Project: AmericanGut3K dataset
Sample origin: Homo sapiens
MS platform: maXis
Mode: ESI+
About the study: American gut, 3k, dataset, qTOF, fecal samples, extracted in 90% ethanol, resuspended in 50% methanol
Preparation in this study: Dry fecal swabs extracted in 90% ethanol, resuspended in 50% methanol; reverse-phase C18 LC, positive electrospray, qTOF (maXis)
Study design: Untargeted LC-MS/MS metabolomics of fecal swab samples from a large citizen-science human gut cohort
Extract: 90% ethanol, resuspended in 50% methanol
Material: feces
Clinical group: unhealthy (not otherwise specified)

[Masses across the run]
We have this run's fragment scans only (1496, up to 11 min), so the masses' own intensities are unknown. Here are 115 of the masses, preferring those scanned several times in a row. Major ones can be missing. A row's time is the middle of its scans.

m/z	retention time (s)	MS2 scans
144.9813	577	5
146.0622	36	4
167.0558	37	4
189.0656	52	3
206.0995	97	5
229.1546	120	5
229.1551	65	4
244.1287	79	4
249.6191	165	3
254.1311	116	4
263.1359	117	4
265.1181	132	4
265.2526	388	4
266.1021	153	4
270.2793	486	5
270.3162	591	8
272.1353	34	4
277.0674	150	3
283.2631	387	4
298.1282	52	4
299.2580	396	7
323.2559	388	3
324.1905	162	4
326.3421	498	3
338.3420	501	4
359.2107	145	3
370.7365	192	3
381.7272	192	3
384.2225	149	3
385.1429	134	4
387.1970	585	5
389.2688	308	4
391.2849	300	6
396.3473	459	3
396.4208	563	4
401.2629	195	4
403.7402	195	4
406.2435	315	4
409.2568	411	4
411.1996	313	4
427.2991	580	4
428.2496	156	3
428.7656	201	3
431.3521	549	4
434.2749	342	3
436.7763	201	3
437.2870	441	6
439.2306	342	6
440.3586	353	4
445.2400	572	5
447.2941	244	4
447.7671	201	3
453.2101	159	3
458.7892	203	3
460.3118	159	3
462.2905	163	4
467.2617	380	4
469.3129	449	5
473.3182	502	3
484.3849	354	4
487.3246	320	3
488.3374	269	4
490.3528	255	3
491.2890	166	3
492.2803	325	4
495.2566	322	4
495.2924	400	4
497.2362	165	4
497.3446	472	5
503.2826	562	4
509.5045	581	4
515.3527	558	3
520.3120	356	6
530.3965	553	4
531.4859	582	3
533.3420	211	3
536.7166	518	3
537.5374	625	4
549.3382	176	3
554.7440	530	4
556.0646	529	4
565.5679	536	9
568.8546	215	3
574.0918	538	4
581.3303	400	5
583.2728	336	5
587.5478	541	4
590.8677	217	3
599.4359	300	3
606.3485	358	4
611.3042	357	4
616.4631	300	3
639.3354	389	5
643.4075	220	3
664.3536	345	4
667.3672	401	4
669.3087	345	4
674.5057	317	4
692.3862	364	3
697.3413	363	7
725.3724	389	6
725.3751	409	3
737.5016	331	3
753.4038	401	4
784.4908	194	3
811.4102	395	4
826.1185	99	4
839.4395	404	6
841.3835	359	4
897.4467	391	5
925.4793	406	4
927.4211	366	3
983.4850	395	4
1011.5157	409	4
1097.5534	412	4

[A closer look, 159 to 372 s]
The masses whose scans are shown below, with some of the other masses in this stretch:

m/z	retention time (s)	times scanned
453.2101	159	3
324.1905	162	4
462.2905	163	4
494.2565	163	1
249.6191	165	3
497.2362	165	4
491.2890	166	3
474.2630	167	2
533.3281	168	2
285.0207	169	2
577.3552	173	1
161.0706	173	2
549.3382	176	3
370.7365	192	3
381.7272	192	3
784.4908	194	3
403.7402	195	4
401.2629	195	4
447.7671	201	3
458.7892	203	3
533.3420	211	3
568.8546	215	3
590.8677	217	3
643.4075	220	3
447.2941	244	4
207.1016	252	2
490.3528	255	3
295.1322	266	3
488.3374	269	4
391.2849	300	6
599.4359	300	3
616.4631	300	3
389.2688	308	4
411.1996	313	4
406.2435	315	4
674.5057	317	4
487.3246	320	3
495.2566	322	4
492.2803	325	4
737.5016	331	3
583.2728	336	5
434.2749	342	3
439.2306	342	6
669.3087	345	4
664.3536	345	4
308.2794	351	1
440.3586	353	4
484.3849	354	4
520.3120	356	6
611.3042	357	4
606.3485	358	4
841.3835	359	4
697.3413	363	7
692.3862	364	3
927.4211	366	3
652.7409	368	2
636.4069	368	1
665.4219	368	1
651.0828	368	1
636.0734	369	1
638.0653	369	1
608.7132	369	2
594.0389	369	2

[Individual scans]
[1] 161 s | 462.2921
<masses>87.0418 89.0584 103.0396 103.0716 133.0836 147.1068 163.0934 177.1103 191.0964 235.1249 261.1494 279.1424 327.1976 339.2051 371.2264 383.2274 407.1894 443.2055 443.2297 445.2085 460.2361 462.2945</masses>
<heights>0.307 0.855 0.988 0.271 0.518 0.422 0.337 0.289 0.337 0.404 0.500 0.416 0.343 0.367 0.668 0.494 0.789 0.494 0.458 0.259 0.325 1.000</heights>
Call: Mass differences fit C3H9NO2 to 371.2264. By mass alone: 103.0396 C4H7O3+, 89.0584 C4H9O2+. Often a marker: 89.0584 (polyethylene glycol unit); isomers are possible.

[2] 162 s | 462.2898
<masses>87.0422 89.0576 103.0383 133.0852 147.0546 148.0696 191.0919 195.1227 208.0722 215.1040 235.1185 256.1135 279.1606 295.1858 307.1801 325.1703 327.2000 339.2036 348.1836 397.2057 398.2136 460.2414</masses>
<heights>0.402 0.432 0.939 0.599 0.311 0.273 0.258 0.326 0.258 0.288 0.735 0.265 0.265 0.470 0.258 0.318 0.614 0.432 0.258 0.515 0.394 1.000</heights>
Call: Composition C19H44NO11+; not identified further. A better scan would help confirm this.

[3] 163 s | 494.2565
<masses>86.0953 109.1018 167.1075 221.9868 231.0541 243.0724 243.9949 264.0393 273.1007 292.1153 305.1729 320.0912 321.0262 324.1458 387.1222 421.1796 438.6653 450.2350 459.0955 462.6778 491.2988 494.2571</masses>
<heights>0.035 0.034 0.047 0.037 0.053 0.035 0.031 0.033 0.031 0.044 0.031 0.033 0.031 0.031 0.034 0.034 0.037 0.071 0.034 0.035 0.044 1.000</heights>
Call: Tentative composition C20H41NNaO11+. This ion alone may not settle the call.

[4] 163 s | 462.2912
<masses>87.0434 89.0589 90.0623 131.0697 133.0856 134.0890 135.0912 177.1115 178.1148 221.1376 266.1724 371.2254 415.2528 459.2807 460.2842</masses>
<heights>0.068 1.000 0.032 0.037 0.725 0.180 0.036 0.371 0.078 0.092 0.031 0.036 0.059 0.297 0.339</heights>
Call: C19H44NO11+; most likely C19H40O11 as [M+NH4]+. No structure assigned. A better scan would help confirm this.
Peak formulas, by exact mass:
  m/z 87.0434 C4H7O2+
  m/z 89.0589 C4H9O2+
  m/z 133.0856 C6H13O3+
  m/z 177.1115 C8H17O4+
  m/z 221.1376 C10H21O5+
  m/z 415.2528 C18H39O10+ (CH5NO lost)
Candidates for C19H40O11 [M+NH4]+, with the chance of each:
  OCCOCCOCCOCCOCCOCCOCCOCCOCCOCO, p=23%
  COC(O)COCCOCCOCCOCCOCCOCCOCCOCCO, p=3%
  other, p=74%

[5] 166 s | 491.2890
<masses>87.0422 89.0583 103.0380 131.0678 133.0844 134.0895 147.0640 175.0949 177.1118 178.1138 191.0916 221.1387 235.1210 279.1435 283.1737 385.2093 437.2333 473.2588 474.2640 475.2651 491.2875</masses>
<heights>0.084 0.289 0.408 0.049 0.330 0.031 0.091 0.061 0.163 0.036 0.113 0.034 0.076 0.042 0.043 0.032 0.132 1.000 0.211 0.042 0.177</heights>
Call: Tentative composition C28H44O5P+. This spectrum alone may not be enough to confirm it.

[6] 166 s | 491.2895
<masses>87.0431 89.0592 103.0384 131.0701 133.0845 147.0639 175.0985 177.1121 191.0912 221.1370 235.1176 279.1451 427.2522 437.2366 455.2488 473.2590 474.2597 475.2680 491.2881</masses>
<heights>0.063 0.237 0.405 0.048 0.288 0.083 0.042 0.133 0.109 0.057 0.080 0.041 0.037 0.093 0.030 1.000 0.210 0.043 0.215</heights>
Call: Tentative composition C28H44O5P+. This spectrum alone may not be enough to confirm it.

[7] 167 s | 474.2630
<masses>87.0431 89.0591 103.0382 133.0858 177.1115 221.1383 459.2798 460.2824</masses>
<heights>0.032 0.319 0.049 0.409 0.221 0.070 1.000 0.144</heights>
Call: By mass alone: 133.0858 C6H13O3+, 89.0591 C4H9O2+. Often a marker: 133.0858 (polyethylene glycol unit), 89.0591 (polyethylene glycol unit); isomers are possible.

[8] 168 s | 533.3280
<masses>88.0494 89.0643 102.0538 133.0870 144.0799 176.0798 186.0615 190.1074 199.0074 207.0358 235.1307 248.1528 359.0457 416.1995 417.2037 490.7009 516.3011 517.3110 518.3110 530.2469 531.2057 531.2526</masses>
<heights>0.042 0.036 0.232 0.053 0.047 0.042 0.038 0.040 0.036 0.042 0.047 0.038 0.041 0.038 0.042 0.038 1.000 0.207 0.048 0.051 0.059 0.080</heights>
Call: Mass differences fit NH3 to 516.3011. By mass alone: 102.0538 C4H8NO2+.

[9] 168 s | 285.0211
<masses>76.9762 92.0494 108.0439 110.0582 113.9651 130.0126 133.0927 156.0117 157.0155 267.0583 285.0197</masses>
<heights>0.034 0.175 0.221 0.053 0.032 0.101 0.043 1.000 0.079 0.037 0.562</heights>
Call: Likely Sulfachloropyridazine, Nc1ccc(S(=O)(=O)Nc2ccc(Cl)nn2)cc1 (C10H9ClN4O2S, [M+H]+). Likely class: Benzene and substituted derivatives.
Peak formulas, by exact mass:
  m/z 92.0494 C6H6N+
  m/z 108.0439 C6H6NO+
  m/z 156.0117 C6H6NO2S+
  m/z 285.0197 precursor
Candidates for C10H9ClN4O2S [M+H]+, with the chance of each:
  Sulfachloropyridazine, Nc1ccc(S(=O)(=O)Nc2ccc(Cl)nn2)cc1, p=87%
  Sulfaclozine, Nc1ccc(S(=O)(=O)Nc2cncc(Cl)n2)cc1, p=4%
  other, p=9%

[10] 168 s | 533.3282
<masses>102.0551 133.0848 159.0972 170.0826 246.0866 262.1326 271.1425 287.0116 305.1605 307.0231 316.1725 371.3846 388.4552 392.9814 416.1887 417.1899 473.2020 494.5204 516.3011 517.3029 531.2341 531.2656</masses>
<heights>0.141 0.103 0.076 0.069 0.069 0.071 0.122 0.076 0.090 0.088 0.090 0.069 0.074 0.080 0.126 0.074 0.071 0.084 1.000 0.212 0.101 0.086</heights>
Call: Mass differences fit NH3 to 516.3011. By mass alone: 102.0551 C4H8NO2+.

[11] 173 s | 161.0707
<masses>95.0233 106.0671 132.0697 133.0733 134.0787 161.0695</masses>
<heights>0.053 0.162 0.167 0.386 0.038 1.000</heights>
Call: Composition C9H9N2O+; not identified further. A better scan would help confirm this.

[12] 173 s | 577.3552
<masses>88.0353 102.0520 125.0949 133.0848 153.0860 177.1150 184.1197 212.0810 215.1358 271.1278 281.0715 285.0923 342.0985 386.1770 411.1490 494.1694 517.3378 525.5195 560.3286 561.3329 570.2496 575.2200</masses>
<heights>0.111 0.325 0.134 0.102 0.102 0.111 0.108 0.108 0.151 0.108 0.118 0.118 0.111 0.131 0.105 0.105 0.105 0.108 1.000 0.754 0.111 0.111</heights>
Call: Tentative composition C24H53N2O13+. This ion alone may not settle the call.
Peak formulas, by exact mass:
  m/z 125.0949 C8H13O+
  m/z 133.0848 C6H13O3+
  m/z 153.0860 C4H13N2O4+
  m/z 177.1150 C11H15NO+•
  m/z 212.0810 C14H12O2+•
  m/z 271.1278 C12H19N2O5+
  m/z 285.0923 C8H17N2O9+
  m/z 560.3286 C24H50NO13+ (NH3 lost)

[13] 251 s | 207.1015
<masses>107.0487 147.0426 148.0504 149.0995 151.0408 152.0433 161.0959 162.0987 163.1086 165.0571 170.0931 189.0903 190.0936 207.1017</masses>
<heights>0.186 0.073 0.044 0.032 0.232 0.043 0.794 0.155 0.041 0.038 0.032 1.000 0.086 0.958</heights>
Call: C12H15O3+; most likely C12H14O3 as [M+H]+. No structure assigned.
Peak formulas, by exact mass:
  m/z 107.0487 C7H7O+
  m/z 147.0426 C9H7O2+ (C3H8O lost)
  m/z 161.0959 C11H13O+ (CH2O2 lost)
  m/z 189.0903 C12H13O2+ (H2O lost)
  m/z 207.1017 precursor
Candidates for C12H14O3 [M+H]+, with the chance of each:
  CCCCC1OC(=O)c2cccc(O)c21, p=9%
  Dihydrosenkyunolide C, CCCCC1OC(=O)c2ccc(O)cc21, p=9%
  CCCCC1OC(=O)c2c(O)cccc21, p=7%
  other, p=75%

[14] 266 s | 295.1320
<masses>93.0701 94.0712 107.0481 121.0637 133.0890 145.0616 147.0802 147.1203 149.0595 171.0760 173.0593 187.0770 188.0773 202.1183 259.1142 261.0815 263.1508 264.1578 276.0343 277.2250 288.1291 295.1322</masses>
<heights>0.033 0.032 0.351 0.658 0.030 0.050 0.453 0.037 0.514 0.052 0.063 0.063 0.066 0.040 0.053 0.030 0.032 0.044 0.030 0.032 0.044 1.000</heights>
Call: Composition C19H19O3+; not identified further.
Peak formulas, by exact mass:
  m/z 93.0701 C7H9+
  m/z 107.0481 C7H7O+
  m/z 121.0637 C8H9O+
  m/z 147.0802 C10H11O+
  m/z 149.0595 C9H9O2+
  m/z 173.0593 C11H9O2+
  m/z 295.1322 precursor

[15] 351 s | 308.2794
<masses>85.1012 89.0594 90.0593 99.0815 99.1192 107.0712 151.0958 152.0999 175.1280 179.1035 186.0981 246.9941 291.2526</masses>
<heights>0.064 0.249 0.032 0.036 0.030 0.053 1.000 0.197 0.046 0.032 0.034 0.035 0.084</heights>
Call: Composition C16H38NO4+; not identified further. This ion alone may not settle the call.
Peak formulas, by exact mass:
  m/z 85.1012 C6H13+
  m/z 151.0958 C6H15O4+
  m/z 291.2526 C16H35O4+ (NH3 lost)

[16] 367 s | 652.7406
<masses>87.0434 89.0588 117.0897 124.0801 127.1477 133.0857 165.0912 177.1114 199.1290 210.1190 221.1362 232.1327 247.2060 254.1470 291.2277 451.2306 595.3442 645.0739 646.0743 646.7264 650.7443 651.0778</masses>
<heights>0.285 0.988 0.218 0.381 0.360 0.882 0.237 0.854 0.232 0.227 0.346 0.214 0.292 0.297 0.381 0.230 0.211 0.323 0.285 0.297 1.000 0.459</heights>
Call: By mass alone: 165.0912 C10H13O2+, 133.0857 C6H13O3+, 127.1477 C9H19+, 89.0588 C4H9O2+, 87.0434 C4H7O2+. Often a marker: 133.0857 (polyethylene glycol unit), 89.0588 (polyethylene glycol unit); isomers are possible.

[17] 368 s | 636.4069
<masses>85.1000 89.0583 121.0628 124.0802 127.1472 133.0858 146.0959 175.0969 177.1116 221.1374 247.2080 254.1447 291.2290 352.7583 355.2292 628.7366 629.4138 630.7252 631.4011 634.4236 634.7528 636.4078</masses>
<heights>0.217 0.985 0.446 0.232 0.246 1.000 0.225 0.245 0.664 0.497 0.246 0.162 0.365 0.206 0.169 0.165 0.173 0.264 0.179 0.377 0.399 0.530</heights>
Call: By mass alone: 146.0959 C10H12N+, 133.0858 C6H13O3+, 127.1472 C9H19+, 89.0583 C4H9O2+, 85.1000 C6H13+. Often a marker: 133.0858 (polyethylene glycol unit), 89.0583 (polyethylene glycol unit); isomers are possible.

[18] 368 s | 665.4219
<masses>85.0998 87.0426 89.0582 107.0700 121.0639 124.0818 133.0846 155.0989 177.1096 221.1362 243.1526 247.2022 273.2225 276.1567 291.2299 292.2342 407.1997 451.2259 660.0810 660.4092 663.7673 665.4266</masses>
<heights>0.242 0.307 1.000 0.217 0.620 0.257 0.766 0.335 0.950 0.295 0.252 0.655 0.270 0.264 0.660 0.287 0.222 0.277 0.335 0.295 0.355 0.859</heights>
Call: By mass alone: 107.0700 C4H11O3+, 85.0998 C6H13+.

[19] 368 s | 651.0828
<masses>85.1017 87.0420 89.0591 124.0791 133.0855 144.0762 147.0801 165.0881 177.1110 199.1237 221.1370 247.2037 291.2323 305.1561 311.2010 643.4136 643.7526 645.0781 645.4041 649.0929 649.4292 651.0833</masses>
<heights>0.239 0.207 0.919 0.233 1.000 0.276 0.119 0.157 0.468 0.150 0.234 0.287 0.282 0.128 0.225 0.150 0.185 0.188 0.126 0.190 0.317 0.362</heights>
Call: By mass alone: 89.0591 C4H9O2+, 85.1017 C6H13+. Often a marker: 89.0591 (polyethylene glycol unit); isomers are possible.

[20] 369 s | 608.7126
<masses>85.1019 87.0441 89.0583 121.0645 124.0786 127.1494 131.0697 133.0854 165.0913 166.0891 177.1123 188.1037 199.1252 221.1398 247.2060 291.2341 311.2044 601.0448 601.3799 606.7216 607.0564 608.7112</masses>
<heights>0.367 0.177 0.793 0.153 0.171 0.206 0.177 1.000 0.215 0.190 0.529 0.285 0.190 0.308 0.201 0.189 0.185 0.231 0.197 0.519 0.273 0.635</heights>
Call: By mass alone: 165.0913 C10H13O2+, 89.0583 C4H9O2+, 87.0441 C4H7O2+. Often a marker: 89.0583 (polyethylene glycol unit); isomers are possible.

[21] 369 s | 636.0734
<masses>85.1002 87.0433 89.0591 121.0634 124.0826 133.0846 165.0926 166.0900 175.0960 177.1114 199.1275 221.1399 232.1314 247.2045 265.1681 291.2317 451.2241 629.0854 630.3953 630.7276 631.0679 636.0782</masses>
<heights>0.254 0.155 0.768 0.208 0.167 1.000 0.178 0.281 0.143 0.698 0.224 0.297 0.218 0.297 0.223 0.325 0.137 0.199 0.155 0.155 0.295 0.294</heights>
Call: By mass alone: 89.0591 C4H9O2+, 87.0433 C4H7O2+, 85.1002 C6H13+. Often a marker: 89.0591 (polyethylene glycol unit); isomers are possible.

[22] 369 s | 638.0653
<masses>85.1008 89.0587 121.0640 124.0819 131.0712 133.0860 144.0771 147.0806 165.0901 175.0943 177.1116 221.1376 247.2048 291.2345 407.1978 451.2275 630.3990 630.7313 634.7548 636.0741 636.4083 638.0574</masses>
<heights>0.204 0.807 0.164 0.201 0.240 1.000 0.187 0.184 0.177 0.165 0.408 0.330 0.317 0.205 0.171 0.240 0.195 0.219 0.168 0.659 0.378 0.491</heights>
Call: By mass alone: 133.0860 C6H13O3+, 89.0587 C4H9O2+, 85.1008 C6H13+. Often a marker: 133.0860 (polyethylene glycol unit), 89.0587 (polyethylene glycol unit); isomers are possible.

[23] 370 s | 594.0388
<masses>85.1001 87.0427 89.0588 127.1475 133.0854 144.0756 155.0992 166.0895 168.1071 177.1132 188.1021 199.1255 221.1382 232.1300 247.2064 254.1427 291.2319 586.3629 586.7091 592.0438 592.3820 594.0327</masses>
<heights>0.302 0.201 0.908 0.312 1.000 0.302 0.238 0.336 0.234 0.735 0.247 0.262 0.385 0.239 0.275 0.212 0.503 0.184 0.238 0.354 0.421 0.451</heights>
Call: By mass alone: 144.0756 C5H10N3O2+, 127.1475 C9H19+, 89.0588 C4H9O2+, 87.0427 C4H7O2+, 85.1001 C6H13+. Often a marker: 89.0588 (polyethylene glycol unit); isomers are possible.

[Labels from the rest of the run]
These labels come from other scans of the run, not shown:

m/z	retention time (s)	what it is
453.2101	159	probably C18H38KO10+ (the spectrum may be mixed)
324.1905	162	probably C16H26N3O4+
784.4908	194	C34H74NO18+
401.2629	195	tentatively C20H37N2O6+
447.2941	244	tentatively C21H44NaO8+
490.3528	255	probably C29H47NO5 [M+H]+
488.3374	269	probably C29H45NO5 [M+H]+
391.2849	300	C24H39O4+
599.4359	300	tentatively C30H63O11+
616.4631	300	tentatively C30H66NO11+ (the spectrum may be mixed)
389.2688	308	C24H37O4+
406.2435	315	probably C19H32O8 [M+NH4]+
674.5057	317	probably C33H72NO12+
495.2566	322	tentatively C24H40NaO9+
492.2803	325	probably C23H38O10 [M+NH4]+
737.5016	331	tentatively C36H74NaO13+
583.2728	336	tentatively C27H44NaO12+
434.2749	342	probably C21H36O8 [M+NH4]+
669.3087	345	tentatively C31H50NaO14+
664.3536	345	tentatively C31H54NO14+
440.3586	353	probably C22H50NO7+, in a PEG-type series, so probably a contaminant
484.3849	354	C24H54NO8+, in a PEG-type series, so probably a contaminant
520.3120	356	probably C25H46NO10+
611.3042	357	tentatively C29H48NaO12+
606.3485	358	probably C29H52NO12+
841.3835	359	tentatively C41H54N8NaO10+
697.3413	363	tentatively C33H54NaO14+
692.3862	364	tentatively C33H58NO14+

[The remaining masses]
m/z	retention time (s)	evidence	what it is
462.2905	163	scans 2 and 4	probably C19H40O11 [M+NH4]+, in a PEG-type series, so probably a contaminant
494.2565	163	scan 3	tentatively C20H41NNaO11+
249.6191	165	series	probably an ethoxylated polymer, one of a series with steps of C2H4O
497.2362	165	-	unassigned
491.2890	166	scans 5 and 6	tentatively C28H44O5P+
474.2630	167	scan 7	unassigned
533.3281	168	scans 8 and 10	unassigned
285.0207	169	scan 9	likely Sulfachloropyridazine, C10H9ClN4O2S [M+H]+, often an added standard
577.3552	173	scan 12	tentatively C24H53N2O13+
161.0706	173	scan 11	probably C9H9N2O+
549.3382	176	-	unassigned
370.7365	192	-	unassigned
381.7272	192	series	probably an ethoxylated polymer, one of a series with steps of C2H4O
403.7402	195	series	probably an ethoxylated polymer, one of a series with steps of C2H4O
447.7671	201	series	probably an ethoxylated polymer, one of a series with steps of C2H4O
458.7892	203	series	probably an ethoxylated polymer, one of a series with steps of C2H4O
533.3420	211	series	probably an ethoxylated polymer, one of a series with steps of C2H4O
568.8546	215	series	probably an ethoxylated polymer, one of a series with steps of C2H4O
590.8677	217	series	probably an ethoxylated polymer, one of a series with steps of C2H4O
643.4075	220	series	probably an ethoxylated polymer, one of a series with steps of C2H4O
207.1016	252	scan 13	probably C12H14O3 [M+H]+
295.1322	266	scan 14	C19H19O3+
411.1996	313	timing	probably [M+Na]+ of the molecule that gives 406.2435 (C19H32O8)
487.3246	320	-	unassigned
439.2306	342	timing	probably [M+Na]+ of the molecule that gives 434.2749 (C21H36O8)
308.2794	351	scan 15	probably C16H38NO4+, in a PEG-type series, so probably a contaminant
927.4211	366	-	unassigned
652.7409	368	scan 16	unassigned
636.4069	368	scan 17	unassigned
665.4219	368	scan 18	unassigned
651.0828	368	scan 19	unassigned
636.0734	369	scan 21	unassigned
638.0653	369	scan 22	unassigned
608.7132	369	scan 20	unassigned
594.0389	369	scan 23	unassigned

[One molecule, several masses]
- At 315 s, 2 masses probably come from one molecule, C19H32O8: 406.2435 [M+NH4]+ and 411.1996 [M+Na]+.
- At 342 s, 2 masses probably come from one molecule, C21H36O8: 434.2749 [M+NH4]+ and 439.2306 [M+Na]+.